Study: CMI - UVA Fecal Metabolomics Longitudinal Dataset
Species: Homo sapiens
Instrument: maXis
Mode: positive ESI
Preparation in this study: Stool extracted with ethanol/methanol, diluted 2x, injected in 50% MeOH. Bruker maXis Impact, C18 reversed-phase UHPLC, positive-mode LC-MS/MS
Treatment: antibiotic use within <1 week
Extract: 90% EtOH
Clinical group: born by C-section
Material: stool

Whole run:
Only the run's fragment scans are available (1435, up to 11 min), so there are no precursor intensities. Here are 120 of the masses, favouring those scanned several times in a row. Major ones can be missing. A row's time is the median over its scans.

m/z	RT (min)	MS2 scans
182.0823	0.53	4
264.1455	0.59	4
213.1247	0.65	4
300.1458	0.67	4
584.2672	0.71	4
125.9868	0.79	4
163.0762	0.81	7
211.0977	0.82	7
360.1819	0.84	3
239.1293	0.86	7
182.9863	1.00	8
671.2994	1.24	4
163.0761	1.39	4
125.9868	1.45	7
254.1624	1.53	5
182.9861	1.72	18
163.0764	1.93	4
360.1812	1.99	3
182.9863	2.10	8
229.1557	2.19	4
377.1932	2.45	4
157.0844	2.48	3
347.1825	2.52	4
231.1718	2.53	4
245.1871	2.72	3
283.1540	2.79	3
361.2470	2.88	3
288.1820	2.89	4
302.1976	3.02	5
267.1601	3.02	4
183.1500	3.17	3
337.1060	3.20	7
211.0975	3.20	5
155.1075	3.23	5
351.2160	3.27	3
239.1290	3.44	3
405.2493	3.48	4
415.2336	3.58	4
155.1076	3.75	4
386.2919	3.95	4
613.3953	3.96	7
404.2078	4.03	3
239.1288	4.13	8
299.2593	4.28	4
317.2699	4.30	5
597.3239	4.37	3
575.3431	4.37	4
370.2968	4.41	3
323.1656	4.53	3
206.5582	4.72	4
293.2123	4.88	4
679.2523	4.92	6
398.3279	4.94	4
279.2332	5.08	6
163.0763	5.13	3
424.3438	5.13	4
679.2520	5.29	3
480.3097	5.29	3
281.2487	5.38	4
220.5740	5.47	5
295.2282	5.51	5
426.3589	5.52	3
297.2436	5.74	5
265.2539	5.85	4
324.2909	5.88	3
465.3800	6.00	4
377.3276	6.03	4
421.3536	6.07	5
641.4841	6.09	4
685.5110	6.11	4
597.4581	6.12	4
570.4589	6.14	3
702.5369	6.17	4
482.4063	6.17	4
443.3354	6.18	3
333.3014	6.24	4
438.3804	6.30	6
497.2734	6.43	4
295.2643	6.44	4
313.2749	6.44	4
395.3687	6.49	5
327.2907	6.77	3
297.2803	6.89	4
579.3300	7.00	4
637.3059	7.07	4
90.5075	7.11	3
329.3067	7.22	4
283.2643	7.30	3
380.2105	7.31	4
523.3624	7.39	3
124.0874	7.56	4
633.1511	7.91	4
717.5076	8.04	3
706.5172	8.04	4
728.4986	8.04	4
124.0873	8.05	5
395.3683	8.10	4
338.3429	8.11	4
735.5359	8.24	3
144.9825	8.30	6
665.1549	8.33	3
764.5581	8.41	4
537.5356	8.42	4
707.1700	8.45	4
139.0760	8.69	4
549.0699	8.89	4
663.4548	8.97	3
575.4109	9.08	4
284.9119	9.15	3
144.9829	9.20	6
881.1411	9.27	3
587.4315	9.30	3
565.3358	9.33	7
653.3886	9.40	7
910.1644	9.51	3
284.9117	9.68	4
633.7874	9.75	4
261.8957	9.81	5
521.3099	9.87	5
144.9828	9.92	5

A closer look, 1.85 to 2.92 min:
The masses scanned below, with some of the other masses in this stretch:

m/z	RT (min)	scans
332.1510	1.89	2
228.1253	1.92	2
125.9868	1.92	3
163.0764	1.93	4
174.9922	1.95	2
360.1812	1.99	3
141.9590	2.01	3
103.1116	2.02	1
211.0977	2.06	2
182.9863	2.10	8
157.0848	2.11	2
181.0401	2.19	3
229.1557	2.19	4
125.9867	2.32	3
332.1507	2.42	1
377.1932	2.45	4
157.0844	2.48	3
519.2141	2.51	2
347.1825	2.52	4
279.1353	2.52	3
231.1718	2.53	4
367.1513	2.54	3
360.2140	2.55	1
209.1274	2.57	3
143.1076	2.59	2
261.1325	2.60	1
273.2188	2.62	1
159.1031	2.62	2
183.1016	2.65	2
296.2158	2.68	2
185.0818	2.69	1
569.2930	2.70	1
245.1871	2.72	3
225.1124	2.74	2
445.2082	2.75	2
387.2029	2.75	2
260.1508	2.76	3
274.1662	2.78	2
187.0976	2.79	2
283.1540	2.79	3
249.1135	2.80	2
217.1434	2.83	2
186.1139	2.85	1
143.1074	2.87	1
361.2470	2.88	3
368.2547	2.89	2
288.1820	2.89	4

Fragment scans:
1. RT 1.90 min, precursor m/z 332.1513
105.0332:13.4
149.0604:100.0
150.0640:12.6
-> Best structure, with high confidence: Diethylene glycol dibenzoate, O=C(OCCOCCOC(=O)c1ccccc1)c1ccccc1 (C18H18O5, [M+NH4]+).
Chance of each structure for C18H18O5 [M+NH4]+: 0.96 Diethylene glycol dibenzoate, O=C(OCCOCCOC(=O)c1ccccc1)c1ccccc1; 0.04 other
Peak assignments: 105.0332 C7H5O+ benzoyl; 149.0604 C9H9O2+

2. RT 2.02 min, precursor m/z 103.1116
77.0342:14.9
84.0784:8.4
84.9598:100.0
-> C6H15O+; most likely C6H14O as [M+H]+. No structure assigned. Some main peaks are unassigned, so the spectrum may be mixed.

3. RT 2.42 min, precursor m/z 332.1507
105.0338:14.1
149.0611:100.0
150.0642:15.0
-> Best structure, with high confidence: Diethylene glycol dibenzoate, O=C(OCCOCCOC(=O)c1ccccc1)c1ccccc1 (C18H18O5, [M+NH4]+).
Chance of each structure for C18H18O5 [M+NH4]+: 0.96 Diethylene glycol dibenzoate, O=C(OCCOCCOC(=O)c1ccccc1)c1ccccc1; 0.04 other
Peak assignments: 105.0338 C7H5O+ benzoyl; 149.0611 C9H9O2+

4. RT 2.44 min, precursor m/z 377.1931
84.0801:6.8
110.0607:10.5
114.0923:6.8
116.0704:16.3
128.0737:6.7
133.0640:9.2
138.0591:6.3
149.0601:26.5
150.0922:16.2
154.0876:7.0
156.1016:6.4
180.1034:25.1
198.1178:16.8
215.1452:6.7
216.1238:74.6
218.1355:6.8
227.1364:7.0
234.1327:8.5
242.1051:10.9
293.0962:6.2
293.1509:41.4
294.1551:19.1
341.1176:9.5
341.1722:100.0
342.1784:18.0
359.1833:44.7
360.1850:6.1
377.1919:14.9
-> C16H29N2O8+; most likely C16H28N2O8 as [M+H]+. No structure assigned.
Chance of each structure for C16H28N2O8 [M+H]+: 0.11 CC(C)C(NCC(=O)C(O)C(O)C(O)CO)C(=O)N1CCCC1C(=O)O (in silico); 0.89 other
Peak assignments: 84.0801 C5H10N+; 110.0607 C6H8NO+; 114.0923 C6H12NO+; 116.0704 C5H10NO2+; 149.0601 C9H9O2+; 150.0922 C9H12NO+; 154.0876 C8H12NO2+; 156.1016 C8H14NO2+; 180.1034 C10H14NO2+; 216.1238 C10H18NO4+; 242.1051 C14H14N2O2+•; 293.1509 C15H21N2O4+; 341.1722 C16H25N2O6+ loss of 2 H2O; 359.1833 C16H27N2O7+ loss of H2O; 377.1919 C16H29N2O8+ (precursor)

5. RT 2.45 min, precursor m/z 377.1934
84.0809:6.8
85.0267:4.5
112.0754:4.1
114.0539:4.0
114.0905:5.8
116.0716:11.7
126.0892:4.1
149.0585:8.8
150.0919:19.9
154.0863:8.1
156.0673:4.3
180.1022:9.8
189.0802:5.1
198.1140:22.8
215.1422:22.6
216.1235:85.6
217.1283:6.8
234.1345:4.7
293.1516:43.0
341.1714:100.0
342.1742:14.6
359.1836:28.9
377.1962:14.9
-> C16H29N2O8+; most likely C16H28N2O8 as [M+H]+. No structure assigned.
Chance of each structure for C16H28N2O8 [M+H]+: 0.14 CC(C)C(NCC(=O)C(O)C(O)C(O)CO)C(=O)N1CCCC1C(=O)O (in silico); 0.86 other
Peak assignments: 84.0809 C5H10N+; 112.0754 C6H10NO+; 116.0716 C5H10NO2+; 150.0919 C9H12NO+; 154.0863 C8H12NO2+; 180.1022 C10H14NO2+; 198.1140 C10H16NO3+; 216.1235 C10H18NO4+; 234.1345 C10H20NO5+; 293.1516 C15H21N2O4+; 341.1714 C16H25N2O6+ loss of 2 H2O; 359.1836 C16H27N2O7+ loss of H2O

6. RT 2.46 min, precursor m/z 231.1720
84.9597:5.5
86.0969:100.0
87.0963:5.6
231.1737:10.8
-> C11H23N2O3+; most likely C11H22N2O3 as [M+H]+. No structure assigned.
Peak assignments: 86.0969 C5H12N+; 231.1737 C11H23N2O3+ (precursor)

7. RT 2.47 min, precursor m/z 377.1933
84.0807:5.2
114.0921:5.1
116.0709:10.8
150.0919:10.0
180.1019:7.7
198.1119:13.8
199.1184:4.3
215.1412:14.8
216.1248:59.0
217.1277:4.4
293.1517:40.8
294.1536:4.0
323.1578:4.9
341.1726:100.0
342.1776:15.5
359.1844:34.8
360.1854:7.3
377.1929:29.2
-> C16H29N2O8+; most likely C16H28N2O8 as [M+H]+. No structure assigned.
Chance of each structure for C16H28N2O8 [M+H]+: 0.14 CC(C)C(NCC(=O)C(O)C(O)C(O)CO)C(=O)N1CCCC1C(=O)O (in silico); 0.86 other
Peak assignments: 84.0807 C5H10N+; 114.0921 C6H12NO+; 116.0709 C5H10NO2+; 150.0919 C9H12NO+; 180.1019 C10H14NO2+; 216.1248 C10H18NO4+; 293.1517 C15H21N2O4+; 341.1726 C16H25N2O6+ loss of 2 H2O; 359.1844 C16H27N2O7+ loss of H2O; 377.1929 C16H29N2O8+ (precursor)

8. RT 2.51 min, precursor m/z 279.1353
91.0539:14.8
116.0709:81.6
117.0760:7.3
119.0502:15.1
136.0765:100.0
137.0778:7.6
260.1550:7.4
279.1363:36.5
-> [M+H]+ of C14H18N2O4. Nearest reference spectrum tyrosyl-proline, OC(=O)C1CCCN1C(=O)C(N)Cc1ccc(O)cc1; the fit is partial, so an isomer is as likely.
Peak assignments: 91.0539 C7H7+; 116.0709 C5H10NO2+; 119.0502 C8H7O+; 136.0765 C8H10NO+; 279.1363 C14H19N2O4+ (precursor)

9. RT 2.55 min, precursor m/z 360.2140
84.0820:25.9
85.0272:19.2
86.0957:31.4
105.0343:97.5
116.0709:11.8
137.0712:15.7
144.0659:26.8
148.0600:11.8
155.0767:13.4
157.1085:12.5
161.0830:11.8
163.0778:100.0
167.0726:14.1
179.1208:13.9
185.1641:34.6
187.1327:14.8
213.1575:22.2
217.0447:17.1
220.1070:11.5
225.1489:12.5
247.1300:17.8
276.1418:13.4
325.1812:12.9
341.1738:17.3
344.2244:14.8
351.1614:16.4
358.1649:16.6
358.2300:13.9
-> Fragments with one fitting formula: 157.1085 C6H13N4O+, 144.0659 C6H10NO3+, 116.0709 C5H10NO2+, 84.0820 C5H10N+. Commonly read as 84.0820 (lysine or pipecolate immonium), though other structures fit.

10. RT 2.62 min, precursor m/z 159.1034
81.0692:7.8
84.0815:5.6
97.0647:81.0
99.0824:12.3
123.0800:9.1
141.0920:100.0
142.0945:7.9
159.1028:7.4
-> C8H15O3+; most likely C8H14O3 as [M+H]+. No structure assigned.
Chance of each structure for C8H14O3 [M+H]+: 0.10 7-keto-n-caprylic acid, CC(=O)CCCCCC(=O)O; 0.90 other
Peak assignments: 81.0692 C6H9+ loss of C2H6O3; 97.0647 C6H9O+ loss of C2H6O2; 123.0800 C8H11O+ loss of 2 H2O; 141.0920 C8H13O2+ loss of H2O; 159.1028 C8H15O3+ (precursor)

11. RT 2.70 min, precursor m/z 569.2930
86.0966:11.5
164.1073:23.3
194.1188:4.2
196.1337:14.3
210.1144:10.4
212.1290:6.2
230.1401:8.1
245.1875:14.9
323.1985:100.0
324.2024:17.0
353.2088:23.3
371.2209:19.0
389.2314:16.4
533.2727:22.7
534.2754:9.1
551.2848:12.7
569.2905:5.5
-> Neutral losses: 2 H2O to 533.2727, C12H20O10 to 245.1875. Fragments with one fitting formula: 86.0966 C5H12N+.

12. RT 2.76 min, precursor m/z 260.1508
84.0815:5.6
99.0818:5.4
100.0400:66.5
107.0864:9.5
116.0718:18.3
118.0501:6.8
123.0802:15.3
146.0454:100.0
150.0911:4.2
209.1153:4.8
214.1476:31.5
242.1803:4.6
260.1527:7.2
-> C12H22NO5+; most likely C12H21NO5 as [M+H]+. No structure assigned.
Chance of each structure for C12H21NO5 [M+H]+: 0.20 CCCCCC(=O)CC(NC(C)C(=O)O)C(=O)O (in silico); 0.80 other
Peak assignments: 84.0815 C5H10N+; 100.0400 C4H6NO2+; 107.0864 C8H11+; 116.0718 C5H10NO2+; 118.0501 C4H8NO3+; 123.0802 C8H11O+; 146.0454 C5H8NO4+; 150.0911 C9H12NO+; 260.1527 C12H22NO5+ (precursor)

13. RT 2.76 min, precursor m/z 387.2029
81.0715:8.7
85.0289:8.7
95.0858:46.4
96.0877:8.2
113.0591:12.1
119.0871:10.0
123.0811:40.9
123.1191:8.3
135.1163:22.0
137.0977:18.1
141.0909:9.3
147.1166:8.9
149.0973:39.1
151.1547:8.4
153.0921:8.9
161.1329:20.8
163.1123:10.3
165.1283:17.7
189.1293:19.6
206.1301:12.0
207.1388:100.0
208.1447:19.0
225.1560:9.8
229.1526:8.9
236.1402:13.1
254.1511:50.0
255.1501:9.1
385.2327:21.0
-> C19H31O8+; most likely C19H30O8 as [M+H]+. No structure assigned.
Chance of each structure for C19H30O8 [M+H]+: 0.11 Macarangioside D, CC(C=CC1C(CO)=CC(=O)CC1(C)C)OC1OC(CO)C(O)C(O)C1O; 0.07 CC1=CC(=O)CC(C)(C)C1=CC(O)C(C)OC1OC(CO)C(O)C(O)C1O; 0.06 CC1=CC(=O)CC(C)(C)C1C=CC(CO)OC1OC(CO)C(O)C(O)C1O; 0.03 CC1=C(C=CC(C)OC2OC(CO)C(O)C(O)C2O)C(C)(C)C(O)C(=O)C1; 0.73 other
Peak assignments: 85.0289 C4H5O2+; 95.0858 C7H11+; 113.0591 C6H9O2+; 123.0811 C8H11O+; 135.1163 C10H15+; 141.0909 C8H13O2+; 147.1166 C11H15+; 149.0973 C10H13O+; 153.0921 C9H13O2+; 161.1329 C12H17+; 163.1123 C11H15O+; 165.1283 C11H17O+; 206.1301 C13H18O2+•; 207.1388 C13H19O2+; 236.1402 C14H20O3+•; 254.1511 C14H22O4+•

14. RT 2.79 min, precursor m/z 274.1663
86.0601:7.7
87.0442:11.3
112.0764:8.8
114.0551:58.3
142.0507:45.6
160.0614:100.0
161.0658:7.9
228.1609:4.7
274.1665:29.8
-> C13H24NO5+; most likely C13H23NO5 as [M+H]+. No structure assigned.
Chance of each structure for C13H23NO5 [M+H]+: 0.21 CCCCCC(=O)CC(NCCCC(=O)O)C(=O)O (in silico); 0.79 other
Peak assignments: 86.0601 C4H8NO+; 87.0442 C4H7O2+; 112.0764 C6H10NO+; 114.0551 C5H8NO2+; 142.0507 C6H8NO3+; 160.0614 C6H10NO4+; 228.1609 C12H22NO3+ loss of CH2O2; 274.1665 C13H24NO5+ (precursor)

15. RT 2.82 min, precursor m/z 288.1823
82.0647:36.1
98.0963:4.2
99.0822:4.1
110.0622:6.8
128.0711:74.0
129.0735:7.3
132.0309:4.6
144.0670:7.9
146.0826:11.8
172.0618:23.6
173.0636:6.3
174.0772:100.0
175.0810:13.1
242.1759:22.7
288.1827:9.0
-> C14H26NO5+; most likely C14H25NO5 as [M+H]+. No structure assigned.
Peak assignments: 82.0647 C5H8N+; 98.0963 C6H12N+; 128.0711 C6H10NO2+; 146.0826 C6H12NO3+; 172.0618 C7H10NO4+; 174.0772 C7H12NO4+; 242.1759 C13H24NO3+ loss of CH2O2; 288.1827 C14H26NO5+ (precursor)

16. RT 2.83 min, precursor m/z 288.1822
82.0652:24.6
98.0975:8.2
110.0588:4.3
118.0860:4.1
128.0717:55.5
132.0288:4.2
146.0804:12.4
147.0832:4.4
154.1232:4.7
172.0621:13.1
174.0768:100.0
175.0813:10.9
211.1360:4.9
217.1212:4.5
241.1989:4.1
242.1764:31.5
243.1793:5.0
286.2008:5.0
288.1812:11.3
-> C14H26NO5+; most likely C14H25NO5 as [M+H]+. No structure assigned. Class: Carboxylic acids and derivatives.
Peak assignments: 82.0652 C5H8N+; 98.0975 C6H12N+; 118.0860 C5H12NO2+; 128.0717 C6H10NO2+; 132.0288 C4H6NO4+; 154.1232 C9H16NO+; 174.0768 C7H12NO4+; 242.1764 C13H24NO3+ loss of CH2O2; 288.1812 C14H26NO5+ (precursor)

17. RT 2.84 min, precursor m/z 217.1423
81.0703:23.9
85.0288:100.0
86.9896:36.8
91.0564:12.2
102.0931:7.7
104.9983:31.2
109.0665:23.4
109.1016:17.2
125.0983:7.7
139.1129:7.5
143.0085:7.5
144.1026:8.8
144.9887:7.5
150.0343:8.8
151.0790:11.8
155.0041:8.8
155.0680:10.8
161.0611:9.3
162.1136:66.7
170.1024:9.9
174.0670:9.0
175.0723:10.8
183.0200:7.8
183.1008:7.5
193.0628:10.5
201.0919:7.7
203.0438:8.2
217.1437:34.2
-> Fragments with one fitting formula: 162.1136 C7H16NO3+, 144.1026 C7H14NO2+, 109.1016 C8H13+, 85.0288 C4H5O2+, 81.0703 C6H9+.

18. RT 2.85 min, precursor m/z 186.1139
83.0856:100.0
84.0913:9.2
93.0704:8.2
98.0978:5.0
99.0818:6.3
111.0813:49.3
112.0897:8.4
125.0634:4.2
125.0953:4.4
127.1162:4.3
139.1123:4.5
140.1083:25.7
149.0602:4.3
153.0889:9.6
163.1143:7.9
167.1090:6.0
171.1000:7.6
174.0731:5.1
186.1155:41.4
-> C9H16NO3+; most likely C9H15NO3 as [M+H]+. No structure assigned. Class: Carboxylic acids and derivatives.
Peak assignments: 83.0856 C6H11+; 93.0704 C7H9+ loss of C2H7NO3; 111.0813 C7H11O+ loss of C2H5NO2; 140.1083 C8H14NO+ loss of CH2O2

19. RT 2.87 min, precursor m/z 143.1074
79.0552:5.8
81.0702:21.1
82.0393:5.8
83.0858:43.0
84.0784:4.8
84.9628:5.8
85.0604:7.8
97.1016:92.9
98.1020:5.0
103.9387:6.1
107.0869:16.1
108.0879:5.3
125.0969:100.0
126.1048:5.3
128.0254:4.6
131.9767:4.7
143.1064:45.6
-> C8H15O2+; most likely C8H14O2 as [M+H]+. No structure assigned.
Chance of each structure for C8H14O2 [M+H]+: 0.38 CCCC1CCCC(=O)O1; 0.12 gamma-Octanolactone, CCCCC1CCC(=O)O1; 0.50 other
Peak assignments: 79.0552 C6H7+; 81.0702 C6H9+ loss of C2H6O2; 83.0858 C6H11+ loss of C2H4O2; 97.1016 C7H13+ loss of CH2O2; 125.0969 C8H13O+ loss of H2O; 143.1064 C8H15O2+ (precursor)

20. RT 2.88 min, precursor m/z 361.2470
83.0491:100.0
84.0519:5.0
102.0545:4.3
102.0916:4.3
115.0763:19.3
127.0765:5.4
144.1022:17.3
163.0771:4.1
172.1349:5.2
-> Fragments with one fitting formula: 127.0765 C7H11O2+, 115.0763 C6H11O2+.

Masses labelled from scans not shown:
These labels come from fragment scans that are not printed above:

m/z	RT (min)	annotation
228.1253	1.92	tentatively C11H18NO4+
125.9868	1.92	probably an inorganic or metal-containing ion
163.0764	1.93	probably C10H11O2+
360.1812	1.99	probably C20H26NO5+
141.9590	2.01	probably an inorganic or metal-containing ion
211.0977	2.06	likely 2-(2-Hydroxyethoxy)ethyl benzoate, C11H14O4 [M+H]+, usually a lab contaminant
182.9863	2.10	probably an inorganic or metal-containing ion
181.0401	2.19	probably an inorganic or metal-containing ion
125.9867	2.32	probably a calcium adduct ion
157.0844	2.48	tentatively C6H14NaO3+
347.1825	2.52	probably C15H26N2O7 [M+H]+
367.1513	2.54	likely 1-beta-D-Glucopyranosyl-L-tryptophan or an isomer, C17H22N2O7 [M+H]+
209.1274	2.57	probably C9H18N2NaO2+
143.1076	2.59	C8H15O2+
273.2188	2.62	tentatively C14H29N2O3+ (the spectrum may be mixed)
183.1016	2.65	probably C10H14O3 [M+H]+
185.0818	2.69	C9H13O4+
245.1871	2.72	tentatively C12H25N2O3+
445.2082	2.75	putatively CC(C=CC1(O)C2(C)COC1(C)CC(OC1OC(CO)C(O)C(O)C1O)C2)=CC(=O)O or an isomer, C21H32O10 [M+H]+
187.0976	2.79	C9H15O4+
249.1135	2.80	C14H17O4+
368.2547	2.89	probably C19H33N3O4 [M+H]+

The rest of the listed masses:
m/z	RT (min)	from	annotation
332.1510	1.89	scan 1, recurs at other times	Diethylene glycol dibenzoate, C18H18O5 [M+NH4]+, usually a lab contaminant (perhaps background, or a peak's tail)
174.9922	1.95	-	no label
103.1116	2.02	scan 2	probably C6H14O [M+H]+ (the spectrum may be mixed)
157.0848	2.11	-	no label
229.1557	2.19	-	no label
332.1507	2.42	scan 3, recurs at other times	Diethylene glycol dibenzoate, C18H18O5 [M+NH4]+, usually a lab contaminant (perhaps background, or a peak's tail)
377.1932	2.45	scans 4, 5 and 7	probably C16H28N2O8 [M+H]+
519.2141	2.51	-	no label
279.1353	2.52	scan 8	tentatively tyrosyl-proline or an isomer, C14H18N2O4 [M+H]+
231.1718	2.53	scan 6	probably C11H22N2O3 [M+H]+
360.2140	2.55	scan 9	no label
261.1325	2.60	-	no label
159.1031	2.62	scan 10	probably C8H14O3 [M+H]+
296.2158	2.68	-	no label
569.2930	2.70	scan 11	no label
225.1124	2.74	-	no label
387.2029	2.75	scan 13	probably C19H30O8 [M+H]+
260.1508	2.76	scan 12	probably C12H21NO5 [M+H]+
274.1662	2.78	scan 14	probably C13H23NO5 [M+H]+
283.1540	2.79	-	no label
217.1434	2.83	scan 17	no label
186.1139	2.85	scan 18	probably C9H15NO3 [M+H]+
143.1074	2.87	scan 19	probably C8H14O2 [M+H]+
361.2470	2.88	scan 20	no label
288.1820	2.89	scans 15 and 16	probably C14H25NO5 [M+H]+